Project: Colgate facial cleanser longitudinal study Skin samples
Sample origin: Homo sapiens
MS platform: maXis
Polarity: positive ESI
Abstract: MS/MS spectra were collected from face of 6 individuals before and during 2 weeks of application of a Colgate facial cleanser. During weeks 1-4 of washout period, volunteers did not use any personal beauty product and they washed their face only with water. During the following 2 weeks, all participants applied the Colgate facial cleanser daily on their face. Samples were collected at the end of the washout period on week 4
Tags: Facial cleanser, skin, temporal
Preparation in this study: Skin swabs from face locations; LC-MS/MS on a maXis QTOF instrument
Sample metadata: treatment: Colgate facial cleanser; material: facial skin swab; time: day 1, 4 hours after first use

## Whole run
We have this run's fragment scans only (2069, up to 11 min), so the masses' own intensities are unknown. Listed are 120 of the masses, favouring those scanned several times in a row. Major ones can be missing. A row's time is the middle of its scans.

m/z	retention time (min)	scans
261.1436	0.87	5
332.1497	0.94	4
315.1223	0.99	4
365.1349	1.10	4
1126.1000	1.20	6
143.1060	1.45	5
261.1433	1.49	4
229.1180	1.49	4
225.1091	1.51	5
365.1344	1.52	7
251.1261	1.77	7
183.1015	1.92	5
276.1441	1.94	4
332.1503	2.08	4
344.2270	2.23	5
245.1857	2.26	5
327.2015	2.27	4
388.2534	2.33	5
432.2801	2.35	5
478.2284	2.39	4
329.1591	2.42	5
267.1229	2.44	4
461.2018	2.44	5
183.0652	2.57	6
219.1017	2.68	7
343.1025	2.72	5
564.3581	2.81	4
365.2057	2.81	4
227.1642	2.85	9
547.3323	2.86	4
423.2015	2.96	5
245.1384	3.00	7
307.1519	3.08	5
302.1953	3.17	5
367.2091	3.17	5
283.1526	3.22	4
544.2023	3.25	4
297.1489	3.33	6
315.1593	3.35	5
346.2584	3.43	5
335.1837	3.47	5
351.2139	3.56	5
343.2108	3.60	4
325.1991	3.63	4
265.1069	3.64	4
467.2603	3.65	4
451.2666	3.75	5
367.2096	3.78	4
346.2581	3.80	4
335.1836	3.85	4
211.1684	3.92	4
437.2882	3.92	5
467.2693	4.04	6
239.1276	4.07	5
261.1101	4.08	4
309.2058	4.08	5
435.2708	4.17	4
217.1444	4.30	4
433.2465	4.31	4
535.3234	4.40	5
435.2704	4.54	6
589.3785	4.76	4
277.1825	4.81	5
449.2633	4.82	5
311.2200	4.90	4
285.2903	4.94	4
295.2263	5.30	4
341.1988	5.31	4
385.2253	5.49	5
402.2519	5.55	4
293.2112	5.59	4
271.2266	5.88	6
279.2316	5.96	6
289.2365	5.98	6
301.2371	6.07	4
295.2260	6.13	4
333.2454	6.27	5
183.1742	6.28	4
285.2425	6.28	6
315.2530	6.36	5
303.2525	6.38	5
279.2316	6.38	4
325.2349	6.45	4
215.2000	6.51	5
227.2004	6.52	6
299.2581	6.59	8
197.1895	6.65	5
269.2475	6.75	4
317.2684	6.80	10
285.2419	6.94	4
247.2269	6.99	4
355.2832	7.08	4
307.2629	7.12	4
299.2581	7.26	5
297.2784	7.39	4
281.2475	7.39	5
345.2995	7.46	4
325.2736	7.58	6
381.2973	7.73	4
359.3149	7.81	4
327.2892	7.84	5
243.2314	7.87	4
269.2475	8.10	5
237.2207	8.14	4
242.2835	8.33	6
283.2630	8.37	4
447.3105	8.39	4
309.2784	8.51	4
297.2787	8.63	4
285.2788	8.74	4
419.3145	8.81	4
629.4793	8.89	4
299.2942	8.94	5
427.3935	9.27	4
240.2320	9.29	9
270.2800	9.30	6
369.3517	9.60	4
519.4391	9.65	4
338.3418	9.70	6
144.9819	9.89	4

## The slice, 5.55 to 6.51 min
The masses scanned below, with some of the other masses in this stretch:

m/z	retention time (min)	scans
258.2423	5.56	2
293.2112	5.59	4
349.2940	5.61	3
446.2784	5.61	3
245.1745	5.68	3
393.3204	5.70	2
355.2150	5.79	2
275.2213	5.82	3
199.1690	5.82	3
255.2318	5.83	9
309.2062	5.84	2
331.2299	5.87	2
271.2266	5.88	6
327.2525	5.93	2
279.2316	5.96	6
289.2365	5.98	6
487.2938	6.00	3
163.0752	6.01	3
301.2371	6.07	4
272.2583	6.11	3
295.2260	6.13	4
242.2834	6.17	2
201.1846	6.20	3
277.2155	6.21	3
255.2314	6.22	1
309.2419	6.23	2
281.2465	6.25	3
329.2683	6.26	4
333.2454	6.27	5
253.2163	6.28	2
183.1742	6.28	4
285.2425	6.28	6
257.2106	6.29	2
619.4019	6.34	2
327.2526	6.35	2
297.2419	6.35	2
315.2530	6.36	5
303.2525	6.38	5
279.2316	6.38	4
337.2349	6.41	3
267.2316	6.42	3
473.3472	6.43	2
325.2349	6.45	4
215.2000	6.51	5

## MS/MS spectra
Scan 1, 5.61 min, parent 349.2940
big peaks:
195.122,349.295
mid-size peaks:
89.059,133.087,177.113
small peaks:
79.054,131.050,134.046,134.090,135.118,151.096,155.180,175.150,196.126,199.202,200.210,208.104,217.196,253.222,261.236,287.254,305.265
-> Ion C19H41O5+, likely [M+H]+ of C19H40O5; structure open. Estimated probability 0.95. Likely class: Organooxygen compounds.
Ranked candidates for C19H40O5 [M+H]+: 2-[2-[2-(2-undecoxyethoxy)ethoxy]ethoxy]ethanol, CCCCCCCCCCCOCCOCCOCCOCCO 0.37; 2-[2-[2-[2-(3-methyldecoxy)ethoxy]ethoxy]ethoxy]ethanol, CCCCCCCC(C)CCOCCOCCOCCOCCO 0.08; 2-[2-[2-[2-(2-methyldecoxy)ethoxy]ethoxy]ethoxy]ethanol, CCCCCCCCC(C)COCCOCCOCCOCCO 0.08; 2-[2-[2-[2-(7-methyldecoxy)ethoxy]ethoxy]ethoxy]ethanol, CCCC(C)CCCCCCOCCOCCOCCOCCO 0.04; 2-[2-[2-[2-(8-methyldecoxy)ethoxy]ethoxy]ethoxy]ethanol, CCC(C)CCCCCCCOCCOCCOCCOCCO 0.03; something else 0.40
Peaks: m/z 79.054 C6H7+; m/z 151.096 C6H15O4+; m/z 155.180 C11H23+; m/z 195.122 C8H19O5+; m/z 217.196 C16H25+; m/z 349.295 precursor

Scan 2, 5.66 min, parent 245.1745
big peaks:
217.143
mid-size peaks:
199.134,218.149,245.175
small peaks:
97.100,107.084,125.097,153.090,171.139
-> Level 3: C13H24O4 | [M+H]+ | Diethyl azelate or isomer | CCOC(=O)CCCCCCCC(=O)OCC. (Lipids and lipid-like molecules / Fatty Acyls).
Peaks: m/z 97.100 C7H13+; m/z 125.097 C8H13O+; m/z 171.139 C10H19O2+; m/z 199.134 C11H19O3+; m/z 217.143 C11H21O4+; m/z 245.175 precursor

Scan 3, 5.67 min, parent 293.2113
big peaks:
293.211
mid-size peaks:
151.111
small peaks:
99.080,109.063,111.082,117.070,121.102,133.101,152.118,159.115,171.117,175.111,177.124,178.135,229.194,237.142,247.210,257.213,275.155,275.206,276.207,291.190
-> Composition C18H29O3+; not identified further. Estimated probability 0.99.
Ranked candidates for C18H28O3 [M+H]+: 12,13(S)-EOTrE, CCC=CCC1OC1=CC=CCCCCCCCC(=O)O 0.10; Mueggelone, CCC=CCC1OC1C=CC1CCCCCCCC(=O)O1 0.06; something else 0.84
Peaks: m/z 99.080 C6H11O+; m/z 117.070 C9H9+; m/z 121.102 C9H13+; m/z 133.101 C10H13+; m/z 151.111 C10H15O+; m/z 175.111 C12H15O+; m/z 229.194 C17H25+; m/z 293.211 precursor

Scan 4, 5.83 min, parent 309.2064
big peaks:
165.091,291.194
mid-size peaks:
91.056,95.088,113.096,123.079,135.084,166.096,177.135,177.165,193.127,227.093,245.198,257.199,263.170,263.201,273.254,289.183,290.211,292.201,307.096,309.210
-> Composition C18H29O4+; not identified further. Estimated probability 0.91.
Peaks: m/z 113.096 C7H13O+; m/z 123.079 C8H11O+; m/z 165.091 C10H13O2+; m/z 177.165 C13H21+; m/z 263.201 C17H27O2+; m/z 291.194 C18H27O3+; m/z 309.210 precursor

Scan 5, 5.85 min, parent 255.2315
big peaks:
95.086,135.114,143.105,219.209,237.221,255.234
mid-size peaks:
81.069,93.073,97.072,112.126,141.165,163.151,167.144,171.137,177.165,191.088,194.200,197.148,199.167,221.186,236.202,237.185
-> Composition C16H31O2+; not identified further. Estimated probability 0.99. Likely class: Lactones.
Ranked candidates for C16H30O2 [M+H]+: 5-hexadecanolide, CCCCCCCCCCCC1CCCC(=O)O1 0.10; 5-Dodecyldihydro-2(3H)-furanone, CCCCCCCCCCCCC1CCC(=O)O1 0.04; something else 0.86
Peaks: m/z 81.069 C6H9+; m/z 95.086 C7H11+; m/z 141.165 C10H21+; m/z 167.144 C11H19O+; m/z 171.137 C10H19O2+; m/z 177.165 C13H21+; m/z 219.209 C16H27+; m/z 237.221 C16H29O+; m/z 255.234 precursor

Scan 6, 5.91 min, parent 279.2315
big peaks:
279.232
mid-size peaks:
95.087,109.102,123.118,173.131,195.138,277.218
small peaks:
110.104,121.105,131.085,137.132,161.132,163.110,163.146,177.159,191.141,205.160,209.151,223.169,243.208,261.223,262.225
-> Composition C18H31O2+; not identified further. Estimated probability 1.00.
Peaks: m/z 95.087 C7H11+; m/z 109.102 C8H13+; m/z 123.118 C9H15+; m/z 131.085 C10H11+; m/z 137.132 C10H17+; m/z 161.132 C12H17+; m/z 195.138 C12H19O2+; m/z 205.160 C14H21O+; m/z 223.169 C14H23O2+; m/z 261.223 C18H29O+; m/z 279.232 precursor

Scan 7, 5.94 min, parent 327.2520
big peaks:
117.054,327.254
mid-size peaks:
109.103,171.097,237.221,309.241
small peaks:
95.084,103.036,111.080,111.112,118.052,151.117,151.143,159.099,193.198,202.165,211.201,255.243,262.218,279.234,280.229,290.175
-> Composition C19H35O4+; not identified further. Estimated probability 0.91.
Peaks: m/z 111.080 C7H11O+; m/z 117.054 C5H9O3+; m/z 237.221 C16H29O+; m/z 279.234 C18H31O2+; m/z 309.241 C19H33O3+; m/z 327.254 precursor

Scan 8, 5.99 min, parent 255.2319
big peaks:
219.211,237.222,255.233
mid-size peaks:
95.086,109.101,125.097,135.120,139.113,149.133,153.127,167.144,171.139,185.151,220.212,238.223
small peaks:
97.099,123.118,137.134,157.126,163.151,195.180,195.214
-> Composition C16H31O2+; not identified further. Estimated probability 1.00.
Peaks: m/z 95.086 C7H11+; m/z 109.101 C8H13+; m/z 123.118 C9H15+; m/z 137.134 C10H17+; m/z 139.113 C9H15O+; m/z 153.127 C10H17O+; m/z 167.144 C11H19O+; m/z 171.139 C10H19O2+; m/z 219.211 C16H27+; m/z 237.222 C16H29O+; m/z 255.233 precursor

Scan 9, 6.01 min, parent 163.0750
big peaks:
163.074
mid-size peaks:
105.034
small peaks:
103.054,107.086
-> Ion C10H11O2+, likely [M+H]+ of C10H10O2; structure open. Estimated probability 0.98.
Ranked candidates for C10H10O2 [M+H]+: Benzoylacetone, CC(=O)CC(=O)c1ccccc1 0.38; 5-methylidene-4-oxatricyclo[5.2.1.02,6]dec-8-en-3-one, C=C1OC(=O)C2C3C=CC(C3)C12 0.11; [6-(2-methoxyethenyl)cyclohexa-2,4-dien-1-ylidene]methanone, COC=CC1C=CC=CC1=C=O 0.11; tricyclo[5.2.1.02,6]dec-8-ene-3,5-dione, O=C1CC(=O)C2C3C=CC(C3)C12 0.09; Allyl benzoate, C=CCOC(=O)c1ccccc1 0.09; something else 0.22
Peaks: m/z 103.054 C8H7+; m/z 105.034 C7H5O+; m/z 107.086 C8H11+; m/z 163.074 precursor

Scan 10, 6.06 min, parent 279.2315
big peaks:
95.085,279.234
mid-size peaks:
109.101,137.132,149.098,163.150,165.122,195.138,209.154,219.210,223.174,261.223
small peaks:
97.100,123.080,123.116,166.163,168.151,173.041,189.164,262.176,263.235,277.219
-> Composition C18H31O2+; not identified further. Estimated probability 1.00.
Peaks: m/z 95.085 C7H11+; m/z 97.100 C7H13+; m/z 109.101 C8H13+; m/z 123.080 C8H11O+; m/z 123.116 C9H15+; m/z 137.132 C10H17+; m/z 189.164 C14H21+; m/z 195.138 C12H19O2+; m/z 209.154 C13H21O2+; m/z 219.210 C16H27+; m/z 261.223 C18H29O+; m/z 279.234 precursor

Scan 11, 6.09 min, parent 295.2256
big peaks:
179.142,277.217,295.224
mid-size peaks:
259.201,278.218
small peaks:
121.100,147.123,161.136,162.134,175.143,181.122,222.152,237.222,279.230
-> Ion C18H31O3+, likely [M+H]+ of C18H30O3; structure open. Estimated probability 0.96. Likely class: Fatty Acyls.
Peaks: m/z 121.100 C9H13+; m/z 179.142 C12H19O+; m/z 181.122 C11H17O2+; m/z 237.222 C16H29O+; m/z 277.217 C18H29O2+; m/z 295.224 precursor

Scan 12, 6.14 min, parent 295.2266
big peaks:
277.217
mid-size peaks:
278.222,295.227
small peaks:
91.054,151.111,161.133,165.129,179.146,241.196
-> Level 3: C18H30O3 | [M+H]+ | FA 18:3;O or isomer. Only the carbons, unsaturation and extra oxygens of the chain are known. Belongs to fatty acid.
Peaks: m/z 151.111 C10H15O+; m/z 161.133 C12H17+; m/z 241.196 C18H25+; m/z 277.217 C18H29O2+; m/z 295.227 precursor

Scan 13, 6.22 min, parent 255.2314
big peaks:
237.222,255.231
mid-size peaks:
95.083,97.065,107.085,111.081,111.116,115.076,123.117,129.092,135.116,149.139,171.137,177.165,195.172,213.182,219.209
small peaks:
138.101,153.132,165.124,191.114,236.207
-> Composition C16H31O2+; not identified further. Estimated probability 1.00.
Peaks: m/z 97.065 C6H9O+; m/z 107.085 C8H11+; m/z 111.081 C7H11O+; m/z 111.116 C8H15+; m/z 115.076 C6H11O2+; m/z 123.117 C9H15+; m/z 135.116 C10H15+; m/z 171.137 C10H19O2+; m/z 177.165 C13H21+; m/z 219.209 C16H27+; m/z 237.222 C16H29O+; m/z 255.231 precursor

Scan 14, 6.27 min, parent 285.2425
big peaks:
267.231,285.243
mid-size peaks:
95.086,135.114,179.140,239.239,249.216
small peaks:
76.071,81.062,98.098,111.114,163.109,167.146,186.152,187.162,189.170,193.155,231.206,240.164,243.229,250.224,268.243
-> Composition C17H33O3+; not identified further. Estimated probability 0.94.
Peaks: m/z 95.086 C7H11+; m/z 239.239 C16H31O+; m/z 267.231 C17H31O2+; m/z 285.243 precursor

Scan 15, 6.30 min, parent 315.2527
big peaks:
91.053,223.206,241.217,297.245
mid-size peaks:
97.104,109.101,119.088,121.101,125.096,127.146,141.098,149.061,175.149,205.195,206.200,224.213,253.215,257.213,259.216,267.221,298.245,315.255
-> Ion C18H35O4+, likely [M+H]+ of C18H34O4; structure open. Estimated probability 0.80.
Peaks: m/z 91.053 C7H7+; m/z 109.101 C8H13+; m/z 121.101 C9H13+; m/z 125.096 C8H13O+; m/z 205.195 C15H25+; m/z 223.206 C15H27O+; m/z 241.217 C15H29O2+; m/z 253.215 C16H29O2+; m/z 257.213 C15H29O3+; m/z 297.245 C18H33O3+; m/z 315.255 precursor

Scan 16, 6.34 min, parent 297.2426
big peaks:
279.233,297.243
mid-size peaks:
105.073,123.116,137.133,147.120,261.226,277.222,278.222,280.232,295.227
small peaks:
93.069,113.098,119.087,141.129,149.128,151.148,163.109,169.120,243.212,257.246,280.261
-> Composition C18H33O3+; not identified further. Estimated probability 1.00.
Peaks: m/z 93.069 C7H9+; m/z 119.087 C9H11+; m/z 123.116 C9H15+; m/z 137.133 C10H17+; m/z 151.148 C11H19+; m/z 243.212 C18H27+; m/z 279.233 C18H31O2+; m/z 297.243 precursor

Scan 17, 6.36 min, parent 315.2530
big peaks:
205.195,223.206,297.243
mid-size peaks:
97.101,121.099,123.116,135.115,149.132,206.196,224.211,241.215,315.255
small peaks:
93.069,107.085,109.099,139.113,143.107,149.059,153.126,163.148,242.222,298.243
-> Composition C18H35O4+; not identified further. Estimated probability 1.00. Likely class: Glycerolipids.
Peaks: m/z 93.069 C7H9+; m/z 97.101 C7H13+; m/z 107.085 C8H11+; m/z 123.116 C9H15+; m/z 143.107 C8H15O2+; m/z 149.132 C11H17+; m/z 153.126 C10H17O+; m/z 163.148 C12H19+; m/z 205.195 C15H25+; m/z 223.206 C15H27O+; m/z 241.215 C15H29O2+; m/z 297.243 C18H33O3+; m/z 315.255 precursor

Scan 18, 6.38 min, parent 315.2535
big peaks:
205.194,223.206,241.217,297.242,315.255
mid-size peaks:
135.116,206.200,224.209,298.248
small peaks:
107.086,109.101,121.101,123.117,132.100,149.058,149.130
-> Composition C18H35O4+; not identified further. Estimated probability 1.00. Likely class: Glycerolipids.
Peaks: m/z 107.086 C8H11+; m/z 109.101 C8H13+; m/z 121.101 C9H13+; m/z 123.117 C9H15+; m/z 135.116 C10H15+; m/z 205.194 C15H25+; m/z 223.206 C15H27O+; m/z 241.217 C15H29O2+; m/z 297.242 C18H33O3+; m/z 315.255 precursor

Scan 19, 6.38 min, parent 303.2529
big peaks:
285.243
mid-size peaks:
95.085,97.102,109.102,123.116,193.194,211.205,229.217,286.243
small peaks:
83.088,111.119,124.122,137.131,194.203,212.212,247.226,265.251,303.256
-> Level 3: C17H34O4 | [M+H]+ | MG 14:0 or isomer. The spectrum gives chain length, not branching or attachment site. Compound class: monoacylglycerol.
Peaks: m/z 95.085 C7H11+; m/z 97.102 C7H13+; m/z 109.102 C8H13+; m/z 123.116 C9H15+; m/z 193.194 C14H25+; m/z 211.205 C14H27O+; m/z 229.217 C14H29O2+; m/z 247.226 C14H31O3+; m/z 285.243 C17H33O3+; m/z 303.256 precursor

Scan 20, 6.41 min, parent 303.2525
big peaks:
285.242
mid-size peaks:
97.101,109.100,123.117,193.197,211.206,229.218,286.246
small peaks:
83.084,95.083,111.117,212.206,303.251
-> C17H34O4, [M+H]+: MG 14:0 or an isomer (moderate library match). Class: monoacylglycerol.
Peaks: m/z 97.101 C7H13+; m/z 109.100 C8H13+; m/z 111.117 C8H15+; m/z 123.117 C9H15+; m/z 193.197 C14H25+; m/z 211.206 C14H27O+; m/z 229.218 C14H29O2+; m/z 285.242 C17H33O3+; m/z 303.251 precursor

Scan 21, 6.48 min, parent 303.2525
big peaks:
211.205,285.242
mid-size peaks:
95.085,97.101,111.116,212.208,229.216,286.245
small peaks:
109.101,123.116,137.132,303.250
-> [M+H]+ of MG 14:0, C17H34O4; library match, given at the level the spectrum supports. Compound class: monoacylglycerol.
Peaks: m/z 95.085 C7H11+; m/z 97.101 C7H13+; m/z 109.101 C8H13+; m/z 111.116 C8H15+; m/z 123.116 C9H15+; m/z 137.132 C10H17+; m/z 211.205 C14H27O+; m/z 229.216 C14H29O2+; m/z 285.242 C17H33O3+; m/z 303.250 precursor

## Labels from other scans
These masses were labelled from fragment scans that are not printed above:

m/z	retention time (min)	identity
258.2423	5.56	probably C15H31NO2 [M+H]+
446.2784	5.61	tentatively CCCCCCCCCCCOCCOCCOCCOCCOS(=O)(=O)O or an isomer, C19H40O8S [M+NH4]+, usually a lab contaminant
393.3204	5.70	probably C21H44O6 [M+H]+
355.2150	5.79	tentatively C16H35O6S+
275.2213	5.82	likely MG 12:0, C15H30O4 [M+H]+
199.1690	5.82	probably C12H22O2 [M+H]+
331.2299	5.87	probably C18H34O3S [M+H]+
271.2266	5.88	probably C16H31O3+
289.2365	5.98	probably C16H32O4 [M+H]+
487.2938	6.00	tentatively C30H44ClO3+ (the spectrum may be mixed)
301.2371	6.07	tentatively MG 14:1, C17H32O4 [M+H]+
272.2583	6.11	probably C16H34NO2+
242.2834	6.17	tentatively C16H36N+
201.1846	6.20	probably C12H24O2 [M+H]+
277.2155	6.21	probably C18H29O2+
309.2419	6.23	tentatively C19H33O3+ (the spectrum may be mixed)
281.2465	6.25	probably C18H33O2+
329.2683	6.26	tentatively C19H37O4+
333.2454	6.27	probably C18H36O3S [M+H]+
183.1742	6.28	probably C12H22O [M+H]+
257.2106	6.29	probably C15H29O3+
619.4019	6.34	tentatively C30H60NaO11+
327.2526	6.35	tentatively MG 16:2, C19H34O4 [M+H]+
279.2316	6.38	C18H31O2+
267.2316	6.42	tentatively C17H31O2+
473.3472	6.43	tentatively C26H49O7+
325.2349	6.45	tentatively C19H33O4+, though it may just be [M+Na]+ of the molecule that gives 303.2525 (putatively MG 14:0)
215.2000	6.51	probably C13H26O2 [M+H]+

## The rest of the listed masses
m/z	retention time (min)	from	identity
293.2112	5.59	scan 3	C18H29O3+
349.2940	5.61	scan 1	probably C19H40O5 [M+H]+
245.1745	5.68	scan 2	tentatively Diethyl azelate or an isomer, C13H24O4 [M+H]+, usually a lab contaminant
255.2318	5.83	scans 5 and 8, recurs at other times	C16H31O2+ (perhaps background, or a peak's tail)
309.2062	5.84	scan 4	C18H29O4+
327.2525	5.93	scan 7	C19H35O4+
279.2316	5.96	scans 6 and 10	C18H31O2+
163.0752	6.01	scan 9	probably C10H10O2 [M+H]+
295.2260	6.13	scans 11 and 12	tentatively FA 18:3;O or an isomer, C18H30O3 [M+H]+
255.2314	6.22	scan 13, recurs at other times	C16H31O2+ (perhaps background, or a peak's tail)
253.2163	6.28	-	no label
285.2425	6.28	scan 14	C17H33O3+
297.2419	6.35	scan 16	C18H33O3+
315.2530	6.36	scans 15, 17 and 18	probably C18H34O4 [M+H]+
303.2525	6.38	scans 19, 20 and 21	putatively MG 14:0, C17H34O4 [M+H]+
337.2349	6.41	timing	probably [M+Na]+ of the molecule that gives 315.2530 (C18H34O4)

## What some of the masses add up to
- At 6.36 min, 2 masses probably come from one molecule, C18H34O4: 315.2530 [M+H]+ and 337.2349 [M+Na]+.